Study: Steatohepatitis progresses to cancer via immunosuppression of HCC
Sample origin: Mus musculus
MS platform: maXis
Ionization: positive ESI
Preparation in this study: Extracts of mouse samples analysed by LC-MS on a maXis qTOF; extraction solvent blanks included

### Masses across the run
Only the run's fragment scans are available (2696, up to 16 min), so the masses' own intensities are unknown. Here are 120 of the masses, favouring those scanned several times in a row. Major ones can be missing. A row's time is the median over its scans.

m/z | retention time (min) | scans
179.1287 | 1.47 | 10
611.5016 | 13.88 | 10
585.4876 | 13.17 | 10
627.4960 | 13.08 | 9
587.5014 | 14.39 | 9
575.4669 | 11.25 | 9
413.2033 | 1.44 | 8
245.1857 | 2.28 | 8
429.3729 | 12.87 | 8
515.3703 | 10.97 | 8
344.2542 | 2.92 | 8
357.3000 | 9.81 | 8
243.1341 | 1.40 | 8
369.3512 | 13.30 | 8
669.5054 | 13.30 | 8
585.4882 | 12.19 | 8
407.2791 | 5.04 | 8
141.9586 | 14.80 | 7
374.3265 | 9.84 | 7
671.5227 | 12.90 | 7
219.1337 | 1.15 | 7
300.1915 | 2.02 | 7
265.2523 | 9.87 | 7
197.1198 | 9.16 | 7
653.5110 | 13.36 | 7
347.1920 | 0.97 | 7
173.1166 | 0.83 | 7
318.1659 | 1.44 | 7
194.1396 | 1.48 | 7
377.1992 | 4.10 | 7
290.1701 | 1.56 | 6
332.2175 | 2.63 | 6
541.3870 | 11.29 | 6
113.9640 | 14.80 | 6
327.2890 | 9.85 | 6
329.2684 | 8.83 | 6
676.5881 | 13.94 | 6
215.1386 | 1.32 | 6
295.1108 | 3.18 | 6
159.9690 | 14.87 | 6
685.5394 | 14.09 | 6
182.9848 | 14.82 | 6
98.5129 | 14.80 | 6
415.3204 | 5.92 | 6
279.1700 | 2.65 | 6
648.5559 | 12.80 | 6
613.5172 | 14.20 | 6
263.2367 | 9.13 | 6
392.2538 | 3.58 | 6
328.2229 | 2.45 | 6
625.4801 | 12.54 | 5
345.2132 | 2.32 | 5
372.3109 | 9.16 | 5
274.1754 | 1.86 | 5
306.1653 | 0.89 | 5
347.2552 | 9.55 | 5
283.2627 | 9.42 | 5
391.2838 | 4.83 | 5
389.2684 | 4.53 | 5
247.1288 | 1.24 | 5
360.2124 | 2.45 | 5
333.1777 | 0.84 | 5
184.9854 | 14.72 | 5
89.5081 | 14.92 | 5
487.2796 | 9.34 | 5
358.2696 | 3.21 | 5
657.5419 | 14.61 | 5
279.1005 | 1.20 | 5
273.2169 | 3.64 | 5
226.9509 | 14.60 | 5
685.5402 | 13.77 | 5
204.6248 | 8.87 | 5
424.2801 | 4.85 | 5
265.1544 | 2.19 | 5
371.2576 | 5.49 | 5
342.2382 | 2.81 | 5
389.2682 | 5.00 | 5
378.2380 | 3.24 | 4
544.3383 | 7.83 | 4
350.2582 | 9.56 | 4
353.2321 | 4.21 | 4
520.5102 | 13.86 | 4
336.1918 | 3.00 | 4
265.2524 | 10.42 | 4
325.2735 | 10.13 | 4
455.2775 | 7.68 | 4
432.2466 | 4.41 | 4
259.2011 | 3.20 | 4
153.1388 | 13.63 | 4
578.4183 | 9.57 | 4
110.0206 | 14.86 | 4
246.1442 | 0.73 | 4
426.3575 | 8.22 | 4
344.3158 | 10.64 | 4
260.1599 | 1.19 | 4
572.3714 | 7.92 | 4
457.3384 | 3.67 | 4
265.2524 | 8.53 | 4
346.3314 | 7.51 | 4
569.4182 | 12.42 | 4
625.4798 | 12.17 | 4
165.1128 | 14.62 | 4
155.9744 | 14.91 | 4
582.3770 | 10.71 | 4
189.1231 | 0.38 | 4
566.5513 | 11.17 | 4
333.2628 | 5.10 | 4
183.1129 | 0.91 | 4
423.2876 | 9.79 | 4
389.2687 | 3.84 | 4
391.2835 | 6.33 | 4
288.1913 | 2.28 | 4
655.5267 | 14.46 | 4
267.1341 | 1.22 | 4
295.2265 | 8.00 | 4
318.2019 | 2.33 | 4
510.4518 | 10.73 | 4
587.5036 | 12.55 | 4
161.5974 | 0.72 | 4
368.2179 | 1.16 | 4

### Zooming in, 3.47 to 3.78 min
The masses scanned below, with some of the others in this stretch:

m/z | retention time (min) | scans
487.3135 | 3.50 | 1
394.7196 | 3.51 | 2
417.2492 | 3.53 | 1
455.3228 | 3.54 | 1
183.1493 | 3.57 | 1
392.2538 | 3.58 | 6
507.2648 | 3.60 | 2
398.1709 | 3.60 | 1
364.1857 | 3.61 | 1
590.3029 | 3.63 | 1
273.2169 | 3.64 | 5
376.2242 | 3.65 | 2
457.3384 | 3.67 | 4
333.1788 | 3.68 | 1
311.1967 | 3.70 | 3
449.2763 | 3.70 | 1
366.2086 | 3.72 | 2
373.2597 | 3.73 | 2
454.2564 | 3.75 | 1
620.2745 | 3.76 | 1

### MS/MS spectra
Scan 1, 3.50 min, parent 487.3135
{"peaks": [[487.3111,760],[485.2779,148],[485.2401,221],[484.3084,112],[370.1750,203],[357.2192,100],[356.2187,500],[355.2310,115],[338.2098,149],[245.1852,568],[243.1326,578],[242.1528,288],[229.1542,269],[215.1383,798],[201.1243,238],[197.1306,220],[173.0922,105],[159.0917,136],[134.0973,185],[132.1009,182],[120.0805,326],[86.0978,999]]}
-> Ion C23H43N4O7+, likely [M+H]+ of C23H42N4O7; structure open. A better scan would help confirm this. (p = 0.84).
Peak assignments:
120.0805 = C8H10N+
134.0973 = C9H12N+
159.0917 = C10H11N2+
173.0922 = C7H13N2O3+
201.1243 = C9H17N2O3+
215.1383 = C10H19N2O3+
229.1542 = C11H21N2O3+
242.1528 = C14H18N4+•
245.1852 = C12H25N2O3+
356.2187 = C17H30N3O5+
370.1750 = C17H26N2O7+•
487.3111 = C23H43N4O7+ precursor

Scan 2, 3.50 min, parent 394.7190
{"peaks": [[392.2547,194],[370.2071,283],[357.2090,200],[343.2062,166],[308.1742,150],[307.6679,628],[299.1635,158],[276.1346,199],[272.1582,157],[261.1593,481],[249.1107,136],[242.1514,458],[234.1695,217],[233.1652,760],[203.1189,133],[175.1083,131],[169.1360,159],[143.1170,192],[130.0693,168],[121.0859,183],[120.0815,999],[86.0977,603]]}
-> Fragments with one fitting formula: 120.0815 C8H10N+. Commonly read as 120.0815 (phenylalanine immonium), though other structures fit. Formula: undetermined. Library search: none.

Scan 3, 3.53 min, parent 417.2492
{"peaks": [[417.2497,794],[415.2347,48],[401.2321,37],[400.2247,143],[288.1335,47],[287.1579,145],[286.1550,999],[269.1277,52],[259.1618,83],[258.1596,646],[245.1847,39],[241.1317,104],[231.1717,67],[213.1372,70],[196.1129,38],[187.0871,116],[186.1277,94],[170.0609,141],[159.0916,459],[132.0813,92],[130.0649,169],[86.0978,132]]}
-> Ion C22H33N4O4+, likely [M+H]+ of C22H32N4O4; structure open. (p = 0.95).
Peak assignments:
130.0649 = C9H8N+
132.0813 = C9H10N+
159.0916 = C10H11N2+
170.0609 = C11H8NO+
186.1277 = C13H16N+
187.0871 = C11H11N2O+
241.1317 = C12H19NO4+•
258.1596 = C15H20N3O+
269.1277 = C16H17N2O2+
286.1550 = C16H20N3O2+
288.1335 = C15H18N3O3+
400.2247 = C22H30N3O4+ loss of NH3
417.2497 = C22H33N4O4+ precursor
Possible structures for C22H32N4O4 [M+H]+ (probability):
CC(C)CC(NC(=O)C(NC(=O)C(N)Cc1c[nH]c2ccccc12)C(C)C)C(=O)O: 14%
CCC(C)C(NC(=O)C(NC(=O)C(N)Cc1c[nH]c2ccccc12)C(C)C)C(=O)O: 10%
other: 76%

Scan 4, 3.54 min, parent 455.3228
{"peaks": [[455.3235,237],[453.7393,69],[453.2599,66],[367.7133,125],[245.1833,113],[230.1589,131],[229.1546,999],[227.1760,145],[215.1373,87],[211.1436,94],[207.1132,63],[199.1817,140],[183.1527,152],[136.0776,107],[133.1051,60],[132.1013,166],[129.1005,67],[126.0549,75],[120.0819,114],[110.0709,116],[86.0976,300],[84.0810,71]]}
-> Fragments with one fitting formula: 126.0549 C6H8NO2+, 110.0709 C5H8N3+, 84.0810 C5H10N+. Formula: undetermined. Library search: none.

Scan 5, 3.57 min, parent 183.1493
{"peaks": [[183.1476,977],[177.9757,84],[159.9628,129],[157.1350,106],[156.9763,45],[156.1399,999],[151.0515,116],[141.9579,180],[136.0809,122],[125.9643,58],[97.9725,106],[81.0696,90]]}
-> Losses from the precursor: HCN to 156.1399. Fragments with one fitting formula: 81.0696 C6H9+. Formula: undetermined. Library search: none.

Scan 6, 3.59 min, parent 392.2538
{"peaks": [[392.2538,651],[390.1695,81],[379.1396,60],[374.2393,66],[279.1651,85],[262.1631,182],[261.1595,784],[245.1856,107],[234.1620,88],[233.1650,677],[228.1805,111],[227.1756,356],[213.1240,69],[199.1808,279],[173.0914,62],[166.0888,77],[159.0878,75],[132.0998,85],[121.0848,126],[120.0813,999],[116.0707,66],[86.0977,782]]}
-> Ion C21H34N3O4+, likely [M+H]+ of C21H33N3O4; structure open. (p = 0.94).
Peak assignments:
116.0707 = C5H10NO2+
120.0813 = C8H10N+
173.0914 = C7H13N2O3+
199.1808 = C11H23N2O+
213.1240 = C10H17N2O3+
227.1756 = C12H23N2O2+
233.1650 = C14H21N2O+
245.1856 = C12H25N2O3+
261.1595 = C15H21N2O2+
392.2538 = C21H34N3O4+ precursor
Possible structures for C21H33N3O4 [M+H]+ (probability):
Leu-Leu-Phe, CC(C)CC(N)C(=O)NC(CC(C)C)C(=O)NC(Cc1ccccc1)C(=O)O: 14%
Ile-Leu-Phe, CCC(C)C(N)C(=O)NC(CC(C)C)C(=O)NC(Cc1ccccc1)C(=O)O: 5%
Ile-Ile-Phe, CCC(C)C(N)C(=O)NC(C(=O)NC(Cc1ccccc1)C(=O)O)C(C)CC: 4%
Leu-Ile-Phe, CCC(C)C(NC(=O)C(N)CC(C)C)C(=O)NC(Cc1ccccc1)C(=O)O: 3%
other: 74%

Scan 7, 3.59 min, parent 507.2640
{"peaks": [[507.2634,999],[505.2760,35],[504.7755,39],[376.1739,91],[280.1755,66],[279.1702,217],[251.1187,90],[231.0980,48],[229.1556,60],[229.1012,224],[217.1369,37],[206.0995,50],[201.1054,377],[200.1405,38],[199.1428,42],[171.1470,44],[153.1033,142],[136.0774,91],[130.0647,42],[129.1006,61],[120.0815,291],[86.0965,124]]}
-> Fragments with one fitting formula: 130.0647 C9H8N+, 120.0815 C8H10N+, 86.0965 C5H12N+. Commonly read as 120.0815 (phenylalanine immonium), 86.0965 (leucine or isoleucine immonium), though other structures fit. Formula: undetermined. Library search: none.

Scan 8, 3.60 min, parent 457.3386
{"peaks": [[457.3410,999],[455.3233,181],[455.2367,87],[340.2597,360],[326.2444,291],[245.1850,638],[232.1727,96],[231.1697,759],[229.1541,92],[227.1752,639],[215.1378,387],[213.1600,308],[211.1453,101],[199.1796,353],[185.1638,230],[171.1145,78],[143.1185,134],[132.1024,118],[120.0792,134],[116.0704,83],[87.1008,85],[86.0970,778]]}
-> Ion C23H45N4O5+, likely [M+H]+ of C23H44N4O5; structure open. (p = 0.96).
Peak assignments:
86.0970 = C5H12N+
116.0704 = C5H10NO2+
132.1024 = C6H14NO2+
143.1185 = C7H15N2O+
213.1600 = C11H21N2O2+
227.1752 = C12H23N2O2+
229.1541 = C11H21N2O3+
231.1697 = C11H23N2O3+
326.2444 = C17H32N3O3+
340.2597 = C18H34N3O3+
457.3410 = C23H45N4O5+ precursor

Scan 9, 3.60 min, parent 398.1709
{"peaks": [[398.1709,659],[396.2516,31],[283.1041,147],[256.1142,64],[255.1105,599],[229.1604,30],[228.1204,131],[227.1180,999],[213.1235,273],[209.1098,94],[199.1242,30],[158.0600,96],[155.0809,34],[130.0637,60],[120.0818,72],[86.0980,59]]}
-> Ion C21H24N3O5+, likely [M+H]+ of C21H23N3O5; structure open. (p = 0.82).
Peak assignments:
120.0818 = C8H10N+
158.0600 = C10H8NO+
213.1235 = C10H17N2O3+
227.1180 = C14H15N2O+
255.1105 = C12H17NO5+•
398.1709 = C21H24N3O5+ precursor
Possible structures for C21H23N3O5 [M+H]+ (probability):
O=C(Cc1c[nH]c2ccccc12)C(=O)N1CCCC1C(=O)N1CCCC1C(=O)O (in silico): 21%
other: 79%

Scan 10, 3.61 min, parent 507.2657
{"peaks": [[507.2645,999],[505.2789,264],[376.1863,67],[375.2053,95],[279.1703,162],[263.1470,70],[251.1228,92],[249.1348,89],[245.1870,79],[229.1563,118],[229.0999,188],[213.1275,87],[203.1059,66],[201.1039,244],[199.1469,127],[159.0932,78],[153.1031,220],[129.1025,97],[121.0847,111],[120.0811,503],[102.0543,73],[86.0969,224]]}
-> Fragments with one fitting formula: 153.1031 C8H13N2O+, 129.1025 C6H13N2O+, 120.0811 C8H10N+, 102.0543 C4H8NO2+, 86.0969 C5H12N+. Commonly read as 120.0811 (phenylalanine immonium), 86.0969 (leucine or isoleucine immonium), though other structures fit. Formula: undetermined. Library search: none.

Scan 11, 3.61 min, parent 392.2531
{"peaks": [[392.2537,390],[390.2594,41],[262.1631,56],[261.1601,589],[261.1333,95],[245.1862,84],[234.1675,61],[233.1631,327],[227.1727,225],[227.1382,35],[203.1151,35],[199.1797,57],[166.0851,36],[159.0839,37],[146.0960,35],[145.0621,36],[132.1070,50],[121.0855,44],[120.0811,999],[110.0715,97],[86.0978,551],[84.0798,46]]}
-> [M+H]+ of C21H33N3O4; a weak lead is Phe-Leu-Leu, CC(C)CC(NC(=O)C(CC(C)C)NC(=O)C(N)Cc1ccccc1)C(=O)O or something close to it. (p = 0.52). Class: Polypeptides.
Peak assignments:
110.0715 = C5H8N3+
120.0811 = C8H10N+
245.1862 = C12H25N2O3+
261.1601 = C15H21N2O2+
392.2537 = C21H34N3O4+ precursor
Possible structures for C21H33N3O4 [M+H]+ (probability):
Phe-Leu-Leu, CC(C)CC(NC(=O)C(CC(C)C)NC(=O)C(N)Cc1ccccc1)C(=O)O: 9%
Phe-Ile-Leu, CCC(C)C(NC(=O)C(N)Cc1ccccc1)C(=O)NC(CC(C)C)C(=O)O: 3%
other: 88%

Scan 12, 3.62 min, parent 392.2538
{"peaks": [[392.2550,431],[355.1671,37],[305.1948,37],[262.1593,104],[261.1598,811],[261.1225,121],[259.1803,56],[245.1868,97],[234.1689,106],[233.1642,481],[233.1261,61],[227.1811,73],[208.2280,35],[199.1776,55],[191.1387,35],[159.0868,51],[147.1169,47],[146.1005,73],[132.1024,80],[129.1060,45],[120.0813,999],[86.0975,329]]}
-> [M+H]+ of C21H33N3O4; a weak lead is Phe-Leu-Leu, CC(C)CC(NC(=O)C(CC(C)C)NC(=O)C(N)Cc1ccccc1)C(=O)O or something close to it. (p = 0.52).
Peak assignments:
120.0813 = C8H10N+
132.1024 = C6H14NO2+
147.1169 = C11H15+
233.1642 = C14H21N2O+
245.1868 = C12H25N2O3+
259.1803 = C16H23N2O+
261.1225 = C14H17N2O3+
261.1598 = C15H21N2O2+
262.1593 = C19H20N+
392.2550 = C21H34N3O4+ precursor
Possible structures for C21H33N3O4 [M+H]+ (probability):
Phe-Leu-Leu, CC(C)CC(NC(=O)C(CC(C)C)NC(=O)C(N)Cc1ccccc1)C(=O)O: 9%
Phe-Ile-Leu, CCC(C)C(NC(=O)C(N)Cc1ccccc1)C(=O)NC(CC(C)C)C(=O)O: 3%
other: 88%

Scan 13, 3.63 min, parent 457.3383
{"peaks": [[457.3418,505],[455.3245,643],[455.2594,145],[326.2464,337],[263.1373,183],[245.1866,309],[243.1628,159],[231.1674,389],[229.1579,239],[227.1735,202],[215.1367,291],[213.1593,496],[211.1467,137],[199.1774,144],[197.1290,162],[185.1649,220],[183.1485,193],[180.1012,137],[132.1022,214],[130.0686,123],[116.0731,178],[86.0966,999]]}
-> Fragments with one fitting formula: 132.1022 C6H14NO2+, 86.0966 C5H12N+. Commonly read as 86.0966 (leucine or isoleucine immonium), though other structures fit. Formula: undetermined. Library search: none.

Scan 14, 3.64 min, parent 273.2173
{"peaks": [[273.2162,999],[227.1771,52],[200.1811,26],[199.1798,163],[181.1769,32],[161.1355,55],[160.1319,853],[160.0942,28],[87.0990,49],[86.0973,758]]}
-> Ion C14H29N2O3+, likely [M+H]+ of C14H28N2O3; structure open. A better scan would help confirm this. (p = 0.84).
Peak assignments:
86.0973 = C5H12N+
199.1798 = C11H23N2O+ loss of C3H6O2
273.2162 = C14H29N2O3+ precursor

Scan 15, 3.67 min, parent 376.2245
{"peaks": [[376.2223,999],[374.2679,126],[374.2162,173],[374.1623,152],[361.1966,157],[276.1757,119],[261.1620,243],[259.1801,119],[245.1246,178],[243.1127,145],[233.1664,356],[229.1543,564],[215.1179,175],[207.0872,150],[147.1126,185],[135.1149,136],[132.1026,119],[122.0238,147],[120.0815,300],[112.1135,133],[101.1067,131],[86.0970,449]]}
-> Ion formula probably C20H30N3O4+. A better scan would help confirm this.

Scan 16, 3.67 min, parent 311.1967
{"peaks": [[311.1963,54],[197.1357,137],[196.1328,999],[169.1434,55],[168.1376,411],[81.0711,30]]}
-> Ion C16H27N2O4+, likely [M+H]+ of C16H26N2O4; structure open. A better scan would help confirm this. (p = 0.73).
Peak assignments:
168.1376 = C10H18NO+
196.1328 = C11H18NO2+
311.1963 = C16H27N2O4+ precursor

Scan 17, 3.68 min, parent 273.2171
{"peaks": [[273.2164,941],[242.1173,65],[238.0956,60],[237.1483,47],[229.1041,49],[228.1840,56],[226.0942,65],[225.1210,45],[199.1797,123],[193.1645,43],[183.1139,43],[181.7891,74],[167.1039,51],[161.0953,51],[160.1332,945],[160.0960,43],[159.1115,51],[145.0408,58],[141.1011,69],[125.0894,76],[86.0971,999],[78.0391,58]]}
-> Ion formula probably C14H29N2O3+. (p = 0.64).
Peak assignments:
86.0971 = C5H12N+
160.0960 = C7H14NO3+
160.1332 = C8H18NO2+
199.1797 = C11H23N2O+ loss of C3H6O2
273.2164 = C14H29N2O3+ precursor

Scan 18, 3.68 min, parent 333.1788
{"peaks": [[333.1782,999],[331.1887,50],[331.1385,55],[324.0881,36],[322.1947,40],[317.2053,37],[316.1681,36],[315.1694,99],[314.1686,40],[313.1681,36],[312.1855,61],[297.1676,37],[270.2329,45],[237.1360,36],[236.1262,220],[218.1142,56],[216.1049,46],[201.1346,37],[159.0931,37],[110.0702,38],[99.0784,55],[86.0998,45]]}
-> Appears at about the same time as scan 16, and the two masses fit one molecule, C16H26N2O4, as [M+H]+ there and [M+Na]+ here. That would make the ion C16H26N2NaO4+.

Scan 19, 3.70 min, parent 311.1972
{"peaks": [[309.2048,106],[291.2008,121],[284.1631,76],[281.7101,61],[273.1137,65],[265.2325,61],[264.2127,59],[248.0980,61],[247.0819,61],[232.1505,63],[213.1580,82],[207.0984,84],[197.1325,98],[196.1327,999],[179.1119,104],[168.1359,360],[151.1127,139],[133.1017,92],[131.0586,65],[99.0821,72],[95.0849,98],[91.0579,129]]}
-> Ion C16H27N2O4+, likely [M+H]+ of C16H26N2O4; structure open. A better scan would help confirm this. (p = 0.73).
Peak assignments:
95.0849 = C7H11+
133.1017 = C10H13+
151.1127 = C10H15O+
196.1327 = C11H18NO2+
197.1325 = C15H17+

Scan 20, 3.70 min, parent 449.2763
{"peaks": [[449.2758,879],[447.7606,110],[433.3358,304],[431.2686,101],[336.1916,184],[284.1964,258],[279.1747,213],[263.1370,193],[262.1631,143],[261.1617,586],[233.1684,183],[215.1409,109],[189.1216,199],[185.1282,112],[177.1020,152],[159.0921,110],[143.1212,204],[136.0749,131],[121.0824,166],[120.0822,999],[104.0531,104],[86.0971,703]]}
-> Ion formula probably C23H37N4O5+.

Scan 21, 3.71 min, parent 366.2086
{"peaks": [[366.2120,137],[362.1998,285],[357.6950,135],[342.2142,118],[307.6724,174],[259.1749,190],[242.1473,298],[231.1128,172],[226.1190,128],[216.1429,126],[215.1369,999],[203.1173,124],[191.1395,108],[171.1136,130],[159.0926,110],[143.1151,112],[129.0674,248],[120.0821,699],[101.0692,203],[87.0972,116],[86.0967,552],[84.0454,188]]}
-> Fragments with one fitting formula: 86.0967 C5H12N+. Commonly read as 86.0967 (leucine or isoleucine immonium), though other structures fit. Formula: undetermined. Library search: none.

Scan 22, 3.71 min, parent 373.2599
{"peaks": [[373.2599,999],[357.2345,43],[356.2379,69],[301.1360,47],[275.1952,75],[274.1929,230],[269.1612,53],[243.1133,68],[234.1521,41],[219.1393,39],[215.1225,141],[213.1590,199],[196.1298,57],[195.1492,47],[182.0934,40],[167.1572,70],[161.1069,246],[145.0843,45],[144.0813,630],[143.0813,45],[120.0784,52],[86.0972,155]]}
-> Ion C21H33N4O2+, likely [M+H]+ of C21H32N4O2; structure open. (p = 0.88).
Peak assignments:
86.0972 = C5H12N+
143.0813 = C6H11N2O2+
144.0813 = C10H10N+
161.1069 = C10H13N2+
182.0934 = C8H12N3O2+
195.1492 = C11H19N2O+
213.1590 = C11H21N2O2+
243.1133 = C14H15N2O2+
373.2599 = C21H33N4O2+ precursor

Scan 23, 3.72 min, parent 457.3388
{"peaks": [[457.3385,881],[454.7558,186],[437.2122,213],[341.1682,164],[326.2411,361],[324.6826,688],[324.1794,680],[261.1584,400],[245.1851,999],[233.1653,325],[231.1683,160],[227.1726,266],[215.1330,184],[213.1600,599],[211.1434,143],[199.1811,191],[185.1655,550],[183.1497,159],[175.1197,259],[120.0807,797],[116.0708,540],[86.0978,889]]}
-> Ion formula probably C23H45N4O5+. (p = 0.65).
Peak assignments:
116.0708 = C5H10NO2+
120.0807 = C8H10N+
175.1197 = C6H15N4O2+
183.1497 = C10H19N2O+
185.1655 = C10H21N2O+
199.1811 = C11H23N2O+
211.1434 = C11H19N2O2+
213.1600 = C11H21N2O2+
233.1653 = C14H21N2O+
245.1851 = C12H25N2O3+
457.3385 = C23H45N4O5+ precursor

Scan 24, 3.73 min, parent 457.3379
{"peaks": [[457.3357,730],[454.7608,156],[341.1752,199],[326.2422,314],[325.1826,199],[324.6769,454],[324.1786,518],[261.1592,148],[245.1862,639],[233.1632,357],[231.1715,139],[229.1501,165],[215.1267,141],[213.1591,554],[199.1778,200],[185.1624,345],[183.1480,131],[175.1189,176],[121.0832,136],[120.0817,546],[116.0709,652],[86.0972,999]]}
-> Fragments with one fitting formula: 116.0709 C5H10NO2+, 86.0972 C5H12N+. Commonly read as 86.0972 (leucine or isoleucine immonium), though other structures fit. Formula: undetermined. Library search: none.

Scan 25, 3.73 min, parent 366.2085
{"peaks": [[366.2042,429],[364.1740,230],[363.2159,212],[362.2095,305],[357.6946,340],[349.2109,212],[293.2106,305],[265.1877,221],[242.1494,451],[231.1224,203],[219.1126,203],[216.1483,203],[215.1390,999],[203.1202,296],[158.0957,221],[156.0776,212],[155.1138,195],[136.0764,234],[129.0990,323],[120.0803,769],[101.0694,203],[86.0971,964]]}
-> Fragments with one fitting formula: 136.0764 C8H10NO+, 120.0803 C8H10N+, 86.0971 C5H12N+. Commonly read as 136.0764 (tyrosine immonium), 120.0803 (phenylalanine immonium), 86.0971 (leucine or isoleucine immonium), though other structures fit. Formula: undetermined. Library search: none.

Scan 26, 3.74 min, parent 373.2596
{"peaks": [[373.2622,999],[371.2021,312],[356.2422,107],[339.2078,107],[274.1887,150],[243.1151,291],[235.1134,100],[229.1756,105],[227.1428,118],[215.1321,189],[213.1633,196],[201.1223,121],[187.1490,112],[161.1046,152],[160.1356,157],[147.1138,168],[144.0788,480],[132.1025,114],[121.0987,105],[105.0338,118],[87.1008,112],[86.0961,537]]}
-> Ion formula C21H33N4O2+; adduct and structure open. A better scan would help confirm this.

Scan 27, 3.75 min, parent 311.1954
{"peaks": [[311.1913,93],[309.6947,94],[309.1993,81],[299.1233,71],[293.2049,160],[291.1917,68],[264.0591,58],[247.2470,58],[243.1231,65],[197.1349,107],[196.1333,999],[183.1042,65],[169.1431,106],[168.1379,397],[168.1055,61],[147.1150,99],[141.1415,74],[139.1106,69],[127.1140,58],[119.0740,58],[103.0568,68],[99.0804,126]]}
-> Ion C16H27N2O4+, likely [M+H]+ of C16H26N2O4; structure open. A better scan would help confirm this. (p = 0.77).
Peak assignments:
99.0804 = C6H11O+
168.1379 = C10H18NO+
196.1333 = C11H18NO2+

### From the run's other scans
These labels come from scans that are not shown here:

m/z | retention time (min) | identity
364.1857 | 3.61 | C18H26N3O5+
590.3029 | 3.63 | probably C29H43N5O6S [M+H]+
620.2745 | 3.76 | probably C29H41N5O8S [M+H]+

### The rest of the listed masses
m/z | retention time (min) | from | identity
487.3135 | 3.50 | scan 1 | probably C23H42N4O7 [M+H]+
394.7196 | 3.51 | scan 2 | unknown
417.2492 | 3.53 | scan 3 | probably C22H32N4O4 [M+H]+
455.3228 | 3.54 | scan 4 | unknown
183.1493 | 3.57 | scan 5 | unknown
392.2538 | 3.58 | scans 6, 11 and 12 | tentatively Phe-Leu-Leu or an isomer, C21H33N3O4 [M+H]+
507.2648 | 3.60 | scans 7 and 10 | unknown
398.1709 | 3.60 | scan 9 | probably C21H23N3O5 [M+H]+
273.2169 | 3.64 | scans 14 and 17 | probably C14H28N2O3 [M+H]+
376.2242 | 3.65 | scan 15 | tentatively C20H30N3O4+
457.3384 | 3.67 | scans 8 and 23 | probably C23H44N4O5 [M+H]+
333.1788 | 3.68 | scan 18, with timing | probably [M+Na]+ of the molecule that gives 311.1967 (C16H26N2O4)
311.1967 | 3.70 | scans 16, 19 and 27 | probably C16H26N2O4 [M+H]+
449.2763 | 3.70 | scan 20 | tentatively C23H37N4O5+
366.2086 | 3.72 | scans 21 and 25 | unknown
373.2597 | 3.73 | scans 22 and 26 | probably C21H32N4O2 [M+H]+
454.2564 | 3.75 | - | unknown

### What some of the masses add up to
- At 3.70 min, 2 masses probably come from one molecule, C16H26N2O4: 311.1967 [M+H]+ and 333.1788 [M+Na]+.